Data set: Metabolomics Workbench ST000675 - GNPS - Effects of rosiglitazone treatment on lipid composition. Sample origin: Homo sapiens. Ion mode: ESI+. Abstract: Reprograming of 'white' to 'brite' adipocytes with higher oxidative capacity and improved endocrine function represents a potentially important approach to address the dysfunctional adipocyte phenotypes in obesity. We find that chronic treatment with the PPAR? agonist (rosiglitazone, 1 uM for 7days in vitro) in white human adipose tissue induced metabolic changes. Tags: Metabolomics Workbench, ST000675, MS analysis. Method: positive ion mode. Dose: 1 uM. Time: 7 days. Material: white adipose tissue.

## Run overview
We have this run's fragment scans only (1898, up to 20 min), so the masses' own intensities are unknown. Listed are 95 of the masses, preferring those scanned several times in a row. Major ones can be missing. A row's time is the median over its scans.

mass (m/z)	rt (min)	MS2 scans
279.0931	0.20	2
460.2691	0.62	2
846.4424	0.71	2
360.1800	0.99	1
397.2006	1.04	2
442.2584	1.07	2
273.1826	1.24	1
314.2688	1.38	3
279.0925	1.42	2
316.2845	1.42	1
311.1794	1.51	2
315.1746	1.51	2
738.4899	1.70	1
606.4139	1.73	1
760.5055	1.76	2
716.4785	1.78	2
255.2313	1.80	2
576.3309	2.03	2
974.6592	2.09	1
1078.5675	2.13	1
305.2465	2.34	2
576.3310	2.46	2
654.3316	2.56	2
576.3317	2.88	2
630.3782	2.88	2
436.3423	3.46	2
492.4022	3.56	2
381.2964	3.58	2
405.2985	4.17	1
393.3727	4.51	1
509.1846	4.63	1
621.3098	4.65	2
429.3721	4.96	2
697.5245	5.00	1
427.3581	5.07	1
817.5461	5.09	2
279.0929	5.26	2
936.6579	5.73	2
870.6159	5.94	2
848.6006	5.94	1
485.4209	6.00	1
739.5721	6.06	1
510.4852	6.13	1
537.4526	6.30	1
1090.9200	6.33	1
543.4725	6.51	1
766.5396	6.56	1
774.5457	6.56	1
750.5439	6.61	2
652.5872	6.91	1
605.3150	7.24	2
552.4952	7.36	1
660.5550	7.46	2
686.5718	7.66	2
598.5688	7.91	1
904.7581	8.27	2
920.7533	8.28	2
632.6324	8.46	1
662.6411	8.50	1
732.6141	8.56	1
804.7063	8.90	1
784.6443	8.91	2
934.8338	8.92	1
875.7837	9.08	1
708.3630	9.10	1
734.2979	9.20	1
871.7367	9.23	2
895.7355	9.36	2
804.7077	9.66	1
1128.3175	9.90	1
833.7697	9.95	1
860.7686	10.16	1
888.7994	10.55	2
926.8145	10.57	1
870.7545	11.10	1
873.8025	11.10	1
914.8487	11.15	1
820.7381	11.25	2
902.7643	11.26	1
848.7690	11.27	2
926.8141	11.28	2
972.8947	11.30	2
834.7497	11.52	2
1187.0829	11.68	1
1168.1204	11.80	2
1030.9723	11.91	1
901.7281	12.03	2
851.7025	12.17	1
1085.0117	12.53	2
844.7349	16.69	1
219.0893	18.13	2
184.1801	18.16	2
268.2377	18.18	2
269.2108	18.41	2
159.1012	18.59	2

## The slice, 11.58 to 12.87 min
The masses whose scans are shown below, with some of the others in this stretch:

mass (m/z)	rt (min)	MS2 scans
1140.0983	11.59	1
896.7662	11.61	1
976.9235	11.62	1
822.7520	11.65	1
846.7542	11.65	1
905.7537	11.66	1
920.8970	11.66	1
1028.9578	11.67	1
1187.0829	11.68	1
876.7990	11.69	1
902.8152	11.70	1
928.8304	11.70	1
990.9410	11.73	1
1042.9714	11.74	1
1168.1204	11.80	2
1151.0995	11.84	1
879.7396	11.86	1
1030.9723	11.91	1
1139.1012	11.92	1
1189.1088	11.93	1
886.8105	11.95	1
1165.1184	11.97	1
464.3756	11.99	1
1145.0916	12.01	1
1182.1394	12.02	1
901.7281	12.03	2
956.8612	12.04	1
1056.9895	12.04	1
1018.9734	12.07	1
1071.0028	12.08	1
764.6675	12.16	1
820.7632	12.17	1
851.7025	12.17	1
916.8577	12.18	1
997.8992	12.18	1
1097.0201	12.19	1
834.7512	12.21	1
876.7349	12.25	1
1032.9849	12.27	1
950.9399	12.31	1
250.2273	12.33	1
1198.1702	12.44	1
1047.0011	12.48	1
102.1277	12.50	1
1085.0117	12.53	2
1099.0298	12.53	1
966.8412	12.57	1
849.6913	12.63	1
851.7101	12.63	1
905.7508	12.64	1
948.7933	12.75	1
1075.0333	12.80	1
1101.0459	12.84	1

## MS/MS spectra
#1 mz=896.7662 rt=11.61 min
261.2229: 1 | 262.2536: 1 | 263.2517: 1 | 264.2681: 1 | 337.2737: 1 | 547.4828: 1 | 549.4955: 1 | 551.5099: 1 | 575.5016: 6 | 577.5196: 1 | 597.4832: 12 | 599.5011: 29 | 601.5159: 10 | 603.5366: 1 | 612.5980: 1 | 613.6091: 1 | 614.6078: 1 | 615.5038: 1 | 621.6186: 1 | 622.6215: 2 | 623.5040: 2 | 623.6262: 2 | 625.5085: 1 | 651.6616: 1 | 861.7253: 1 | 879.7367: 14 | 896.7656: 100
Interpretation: The ion is C57H102NO6+. Confidence 0.99.
Fragment ions:
  575.5016 C37H67O4+
  599.5011 C39H67O4+
  601.5159 C39H69O4+
  614.6078 C38H80NO4+
  623.5040 C41H67O4+
  896.7656 precursor

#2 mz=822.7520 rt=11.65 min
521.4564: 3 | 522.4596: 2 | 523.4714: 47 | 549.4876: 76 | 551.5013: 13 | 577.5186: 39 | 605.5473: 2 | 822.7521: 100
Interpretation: Level 3: TG 48:1 | C51H96O6 | [M+NH4]+.
Fragment ions:
  521.4564 C33H61O4+
  523.4714 C33H63O4+
  549.4876 C35H65O4+
  551.5013 C35H67O4+
  577.5186 C37H69O4+
  822.7521 precursor

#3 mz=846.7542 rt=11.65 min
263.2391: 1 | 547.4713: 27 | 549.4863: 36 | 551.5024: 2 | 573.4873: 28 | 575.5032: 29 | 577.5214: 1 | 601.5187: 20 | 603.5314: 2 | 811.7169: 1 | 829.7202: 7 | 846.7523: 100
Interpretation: The ion is C53H100NO6+. Confidence 1.00. Likely class: Glycerolipids.
Fragment ions:
  547.4713 C35H63O4+
  549.4863 C35H65O4+
  551.5024 C35H67O4+
  573.4873 C37H65O4+
  575.5032 C37H67O4+
  601.5187 C39H69O4+
  603.5314 C39H71O4+
  846.7523 precursor

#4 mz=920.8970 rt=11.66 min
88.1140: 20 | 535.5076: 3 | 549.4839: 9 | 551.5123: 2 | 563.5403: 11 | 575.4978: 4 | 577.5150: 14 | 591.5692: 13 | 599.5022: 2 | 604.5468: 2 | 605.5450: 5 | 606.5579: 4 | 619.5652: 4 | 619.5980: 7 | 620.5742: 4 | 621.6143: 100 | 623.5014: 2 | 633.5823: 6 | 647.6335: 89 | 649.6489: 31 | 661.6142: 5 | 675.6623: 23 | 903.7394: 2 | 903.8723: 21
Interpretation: The ion is C59H118NO5+. Confidence 0.99.
Fragment ions:
  563.5403 C37H71O3+
  591.5692 C39H75O3+
  647.6335 C43H83O3+
  649.6489 C43H85O3+
  675.6623 C45H87O3+
  903.8723 C59H115O5+ (loss of NH3)

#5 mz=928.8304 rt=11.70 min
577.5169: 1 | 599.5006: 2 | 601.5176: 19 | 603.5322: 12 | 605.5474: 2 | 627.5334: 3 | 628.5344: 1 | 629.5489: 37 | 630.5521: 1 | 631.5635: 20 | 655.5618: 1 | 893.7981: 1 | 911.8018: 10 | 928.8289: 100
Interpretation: triacylglycerol; TG 56:4; C59H106O6; [M+NH4]+.
Fragment ions:
  599.5006 C39H67O4+
  601.5176 C39H69O4+
  603.5322 C39H71O4+
  605.5474 C39H73O4+
  627.5334 C41H71O4+
  629.5489 C41H73O4+
  631.5635 C41H75O4+
  911.8018 C59H107O6+ (loss of NH3)
  928.8289 precursor

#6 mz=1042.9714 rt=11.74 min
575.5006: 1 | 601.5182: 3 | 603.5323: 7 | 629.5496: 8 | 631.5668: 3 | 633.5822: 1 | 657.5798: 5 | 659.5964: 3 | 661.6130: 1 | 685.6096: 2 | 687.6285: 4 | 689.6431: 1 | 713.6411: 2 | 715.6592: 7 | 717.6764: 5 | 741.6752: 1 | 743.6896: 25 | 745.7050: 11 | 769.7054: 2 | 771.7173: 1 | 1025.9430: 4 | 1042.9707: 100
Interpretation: Best ion formula, uncertain: C67H128NO6+.
Fragment ions:
  575.5006 C37H67O4+
  601.5182 C39H69O4+
  603.5323 C39H71O4+
  629.5496 C41H73O4+
  631.5668 C41H75O4+
  657.5798 C43H77O4+
  659.5964 C43H79O4+
  685.6096 C45H81O4+
  687.6285 C45H83O4+
  689.6431 C45H85O4+
  713.6411 C47H85O4+
  715.6592 C47H87O4+
  717.6764 C47H89O4+
  741.6752 C49H89O4+
  743.6896 C49H91O4+
  745.7050 C49H93O4+
  769.7054 C51H93O4+
  1025.9430 C67H125O6+ (loss of NH3)
  1042.9707 precursor

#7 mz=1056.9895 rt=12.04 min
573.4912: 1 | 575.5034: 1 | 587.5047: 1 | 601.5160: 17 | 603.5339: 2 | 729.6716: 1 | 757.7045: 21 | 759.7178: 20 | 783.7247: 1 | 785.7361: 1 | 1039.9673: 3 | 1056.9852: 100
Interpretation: Best ion formula, uncertain: C68H130NO6+.
Fragment ions:
  601.5160 C39H69O4+
  603.5339 C39H71O4+
  757.7045 C50H93O4+
  783.7247 C52H95O4+
  785.7361 C52H97O4+
  1039.9673 C68H127O6+ (loss of NH3)
  1056.9852 precursor

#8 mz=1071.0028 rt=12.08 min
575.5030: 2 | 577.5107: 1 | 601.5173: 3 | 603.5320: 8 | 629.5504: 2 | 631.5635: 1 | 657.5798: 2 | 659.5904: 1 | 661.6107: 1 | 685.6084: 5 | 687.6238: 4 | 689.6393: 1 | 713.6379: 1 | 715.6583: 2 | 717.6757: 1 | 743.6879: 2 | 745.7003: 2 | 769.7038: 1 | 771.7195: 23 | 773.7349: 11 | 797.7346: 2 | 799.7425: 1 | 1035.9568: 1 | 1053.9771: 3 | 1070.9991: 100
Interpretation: Best ion formula, uncertain: C69H132NO6+.
Fragment ions:
  601.5173 C39H69O4+
  603.5320 C39H71O4+
  629.5504 C41H73O4+
  657.5798 C43H77O4+
  715.6583 C47H87O4+
  717.6757 C47H89O4+
  743.6879 C49H91O4+
  769.7038 C51H93O4+
  771.7195 C51H95O4+
  773.7349 C51H97O4+
  797.7346 C53H97O4+
  1053.9771 C69H129O6+ (loss of NH3)
  1070.9991 precursor

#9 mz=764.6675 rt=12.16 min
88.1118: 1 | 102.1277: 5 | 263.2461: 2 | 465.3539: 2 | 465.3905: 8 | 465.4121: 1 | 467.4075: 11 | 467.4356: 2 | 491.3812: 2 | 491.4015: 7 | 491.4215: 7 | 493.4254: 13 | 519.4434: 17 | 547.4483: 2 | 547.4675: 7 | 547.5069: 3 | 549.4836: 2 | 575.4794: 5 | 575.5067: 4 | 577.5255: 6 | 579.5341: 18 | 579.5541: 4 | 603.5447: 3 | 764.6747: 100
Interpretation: Fragments with one fitting formula: 102.1277 C6H16N+, 88.1118 C5H14N+.

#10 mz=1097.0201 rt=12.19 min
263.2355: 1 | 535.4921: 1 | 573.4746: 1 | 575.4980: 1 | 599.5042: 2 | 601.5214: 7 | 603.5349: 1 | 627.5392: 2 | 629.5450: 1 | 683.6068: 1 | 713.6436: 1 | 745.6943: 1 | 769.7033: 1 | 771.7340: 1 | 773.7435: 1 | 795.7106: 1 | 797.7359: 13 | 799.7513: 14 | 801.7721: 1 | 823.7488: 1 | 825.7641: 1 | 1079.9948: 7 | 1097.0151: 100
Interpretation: C71H134NO6+; most likely C71H130O6 as [M+NH4]+. No structure assigned. Confidence 0.94.
Fragment ions:
  263.2355 C18H31O+
  603.5349 C39H71O4+
  627.5392 C41H71O4+
  769.7033 C51H93O4+
  773.7435 C51H97O4+
  797.7359 C53H97O4+
  799.7513 C53H99O4+
  801.7721 C53H101O4+
  1079.9948 C71H131O6+ (loss of NH3)
  1097.0151 precursor

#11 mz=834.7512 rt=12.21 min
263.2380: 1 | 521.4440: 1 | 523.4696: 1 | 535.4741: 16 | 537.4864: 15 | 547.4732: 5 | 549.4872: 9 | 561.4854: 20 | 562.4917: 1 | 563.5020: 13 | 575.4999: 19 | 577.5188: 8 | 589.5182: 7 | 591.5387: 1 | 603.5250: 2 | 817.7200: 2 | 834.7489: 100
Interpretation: triacylglycerol; TG 49:2; C52H96O6; [M+NH4]+. Sum composition; the individual chains are not resolved.
Fragment ions:
  535.4741 C34H63O4+
  537.4864 C34H65O4+
  547.4732 C35H63O4+
  549.4872 C35H65O4+
  561.4854 C36H65O4+
  563.5020 C36H67O4+
  577.5188 C37H69O4+
  589.5182 C38H69O4+
  591.5387 C38H71O4+
  834.7489 precursor

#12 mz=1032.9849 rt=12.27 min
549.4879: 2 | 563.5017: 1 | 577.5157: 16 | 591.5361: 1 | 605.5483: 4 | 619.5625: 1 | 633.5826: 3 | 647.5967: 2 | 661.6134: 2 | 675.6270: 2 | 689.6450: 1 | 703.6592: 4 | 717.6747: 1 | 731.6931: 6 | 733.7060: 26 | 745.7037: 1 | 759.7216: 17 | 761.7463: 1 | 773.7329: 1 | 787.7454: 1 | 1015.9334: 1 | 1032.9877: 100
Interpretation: Best ion formula, uncertain: C66H130NO6+.
Fragment ions:
  577.5157 C37H69O4+
  591.5361 C38H71O4+
  605.5483 C39H73O4+
  619.5625 C40H75O4+
  633.5826 C41H77O4+
  647.5967 C42H79O4+
  661.6134 C43H81O4+
  675.6270 C44H83O4+
  703.6592 C46H87O4+
  731.6931 C48H91O4+
  733.7060 C48H93O4+
  745.7037 C49H93O4+
  759.7216 C50H95O4+
  1032.9877 precursor

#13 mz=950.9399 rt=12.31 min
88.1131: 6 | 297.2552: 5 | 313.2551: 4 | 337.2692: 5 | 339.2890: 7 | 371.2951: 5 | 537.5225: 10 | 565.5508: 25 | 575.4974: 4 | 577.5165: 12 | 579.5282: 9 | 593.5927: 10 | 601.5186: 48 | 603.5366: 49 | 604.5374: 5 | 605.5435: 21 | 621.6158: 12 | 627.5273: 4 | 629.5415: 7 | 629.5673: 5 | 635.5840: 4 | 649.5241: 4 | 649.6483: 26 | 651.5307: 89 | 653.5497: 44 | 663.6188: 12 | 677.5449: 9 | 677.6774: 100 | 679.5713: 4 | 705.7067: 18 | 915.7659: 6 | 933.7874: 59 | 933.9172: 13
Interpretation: Losses from the precursor: NH3 to 933.9172. Fragments with one fitting formula: 88.1131 C5H14N+.

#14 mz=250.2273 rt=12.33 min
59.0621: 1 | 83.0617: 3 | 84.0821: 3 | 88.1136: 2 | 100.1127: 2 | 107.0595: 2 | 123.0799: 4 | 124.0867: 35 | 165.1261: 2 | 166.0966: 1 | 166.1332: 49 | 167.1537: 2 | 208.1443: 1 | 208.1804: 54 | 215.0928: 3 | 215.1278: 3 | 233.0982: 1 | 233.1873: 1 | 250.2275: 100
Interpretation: C15H28N3+; most likely C15H27N3 as [M+H]+. No structure assigned. Confidence 0.86.
Fragment ions:
  124.0867 C6H10N3+
  166.1332 C9H16N3+ (loss of C6H12)
  208.1804 C12H22N3+ (loss of C3H6)
  250.2275 precursor

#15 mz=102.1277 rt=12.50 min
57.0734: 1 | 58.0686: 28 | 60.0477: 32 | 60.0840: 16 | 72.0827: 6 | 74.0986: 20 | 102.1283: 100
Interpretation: Best ion formula, uncertain: C6H16N+. Possibly formed in the source.

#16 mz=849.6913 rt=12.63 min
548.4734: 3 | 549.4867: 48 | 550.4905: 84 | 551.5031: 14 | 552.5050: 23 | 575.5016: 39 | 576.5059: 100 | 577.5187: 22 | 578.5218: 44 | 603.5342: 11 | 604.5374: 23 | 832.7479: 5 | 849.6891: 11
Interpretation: Best ion formula, uncertain: C53H94NaO6+.

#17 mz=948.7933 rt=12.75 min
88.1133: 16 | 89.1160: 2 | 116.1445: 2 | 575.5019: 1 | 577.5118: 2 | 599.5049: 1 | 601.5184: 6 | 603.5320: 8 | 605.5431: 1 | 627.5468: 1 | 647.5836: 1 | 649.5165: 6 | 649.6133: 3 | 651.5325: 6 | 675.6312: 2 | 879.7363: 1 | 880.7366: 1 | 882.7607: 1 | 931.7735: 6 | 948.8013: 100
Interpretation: The ion is C61H106NO6+. Confidence 0.99.
Fragment ions:
  575.5019 C37H67O4+
  599.5049 C39H67O4+
  601.5184 C39H69O4+
  603.5320 C39H71O4+
  627.5468 C45H71O+
  649.5165 C43H69O4+
  649.6133 C42H81O4+
  651.5325 C43H71O4+
  675.6312 C44H83O4+
  880.7366 C56H98NO6+ (loss of C5H8)
  882.7607 C56H100NO6+ (loss of C5H6)
  931.7735 C61H103O6+ (loss of NH3)
  948.8013 precursor

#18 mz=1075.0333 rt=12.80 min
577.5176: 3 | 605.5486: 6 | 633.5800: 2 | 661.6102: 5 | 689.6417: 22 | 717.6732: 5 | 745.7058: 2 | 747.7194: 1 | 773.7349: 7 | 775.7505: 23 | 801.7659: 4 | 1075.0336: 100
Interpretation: Best ion formula, uncertain: C69H136NO6+.
Fragment ions:
  605.5486 C39H73O4+
  633.5800 C41H77O4+
  661.6102 C43H81O4+
  689.6417 C45H85O4+
  717.6732 C47H89O4+
  745.7058 C49H93O4+
  747.7194 C49H95O4+
  773.7349 C51H97O4+
  775.7505 C51H99O4+
  801.7659 C53H101O4+
  1075.0336 precursor

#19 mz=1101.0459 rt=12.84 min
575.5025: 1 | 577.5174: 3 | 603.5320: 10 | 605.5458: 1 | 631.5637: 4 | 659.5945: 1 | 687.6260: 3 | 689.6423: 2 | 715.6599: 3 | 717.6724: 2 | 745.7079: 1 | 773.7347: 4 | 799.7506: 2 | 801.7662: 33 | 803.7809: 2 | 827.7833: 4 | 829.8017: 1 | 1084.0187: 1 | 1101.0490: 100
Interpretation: Best ion formula, uncertain: C71H138NO6+.
Fragment ions:
  631.5637 C41H75O4+
  687.6260 C45H83O4+
  689.6423 C45H85O4+
  715.6599 C47H87O4+
  717.6724 C47H89O4+
  773.7347 C51H97O4+
  799.7506 C53H99O4+
  801.7662 C53H101O4+
  803.7809 C53H103O4+
  827.7833 C55H103O4+
  1101.0490 precursor

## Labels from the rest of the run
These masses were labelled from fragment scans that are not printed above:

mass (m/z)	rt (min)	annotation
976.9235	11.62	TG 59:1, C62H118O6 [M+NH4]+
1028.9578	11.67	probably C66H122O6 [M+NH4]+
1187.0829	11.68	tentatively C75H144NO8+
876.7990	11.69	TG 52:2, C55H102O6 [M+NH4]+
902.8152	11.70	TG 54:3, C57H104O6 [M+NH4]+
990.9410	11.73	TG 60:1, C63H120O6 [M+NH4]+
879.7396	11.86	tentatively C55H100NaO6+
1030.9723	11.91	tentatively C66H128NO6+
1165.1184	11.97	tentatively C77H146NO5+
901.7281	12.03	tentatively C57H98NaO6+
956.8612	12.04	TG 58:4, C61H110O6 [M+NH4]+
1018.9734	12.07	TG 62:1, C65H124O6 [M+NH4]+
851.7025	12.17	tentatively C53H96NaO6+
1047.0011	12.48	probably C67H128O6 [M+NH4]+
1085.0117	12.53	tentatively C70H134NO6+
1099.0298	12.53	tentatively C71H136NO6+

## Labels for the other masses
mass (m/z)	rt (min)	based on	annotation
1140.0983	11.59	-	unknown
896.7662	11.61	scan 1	C57H102NO6+
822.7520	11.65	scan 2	TG 48:1, C51H96O6 [M+NH4]+
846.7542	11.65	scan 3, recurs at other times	C53H100NO6+ (perhaps background, or a peak's tail)
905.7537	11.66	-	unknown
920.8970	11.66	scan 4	C59H118NO5+
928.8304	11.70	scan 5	TG 56:4, C59H106O6 [M+NH4]+
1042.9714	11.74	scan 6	tentatively C67H128NO6+
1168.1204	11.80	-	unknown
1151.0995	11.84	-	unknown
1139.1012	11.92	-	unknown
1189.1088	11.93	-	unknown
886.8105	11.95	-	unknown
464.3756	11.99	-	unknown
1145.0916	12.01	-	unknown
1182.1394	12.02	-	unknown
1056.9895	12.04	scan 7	tentatively C68H130NO6+
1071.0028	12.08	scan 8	tentatively C69H132NO6+
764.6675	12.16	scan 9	unknown
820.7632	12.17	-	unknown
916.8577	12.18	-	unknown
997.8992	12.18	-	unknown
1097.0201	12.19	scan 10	probably C71H130O6 [M+NH4]+
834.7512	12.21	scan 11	TG 49:2, C52H96O6 [M+NH4]+
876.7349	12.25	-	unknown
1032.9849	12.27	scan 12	tentatively C66H130NO6+
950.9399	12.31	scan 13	unknown
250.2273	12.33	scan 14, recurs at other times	probably C15H27N3 [M+H]+ (perhaps background, or a peak's tail)
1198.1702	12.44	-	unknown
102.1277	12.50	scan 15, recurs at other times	tentatively C6H16N+ (perhaps background, or a peak's tail)
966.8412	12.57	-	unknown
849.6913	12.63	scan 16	tentatively C53H94NaO6+
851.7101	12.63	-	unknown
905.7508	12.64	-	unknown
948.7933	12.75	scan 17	C61H106NO6+
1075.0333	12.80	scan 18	tentatively C69H136NO6+
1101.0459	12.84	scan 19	tentatively C71H138NO6+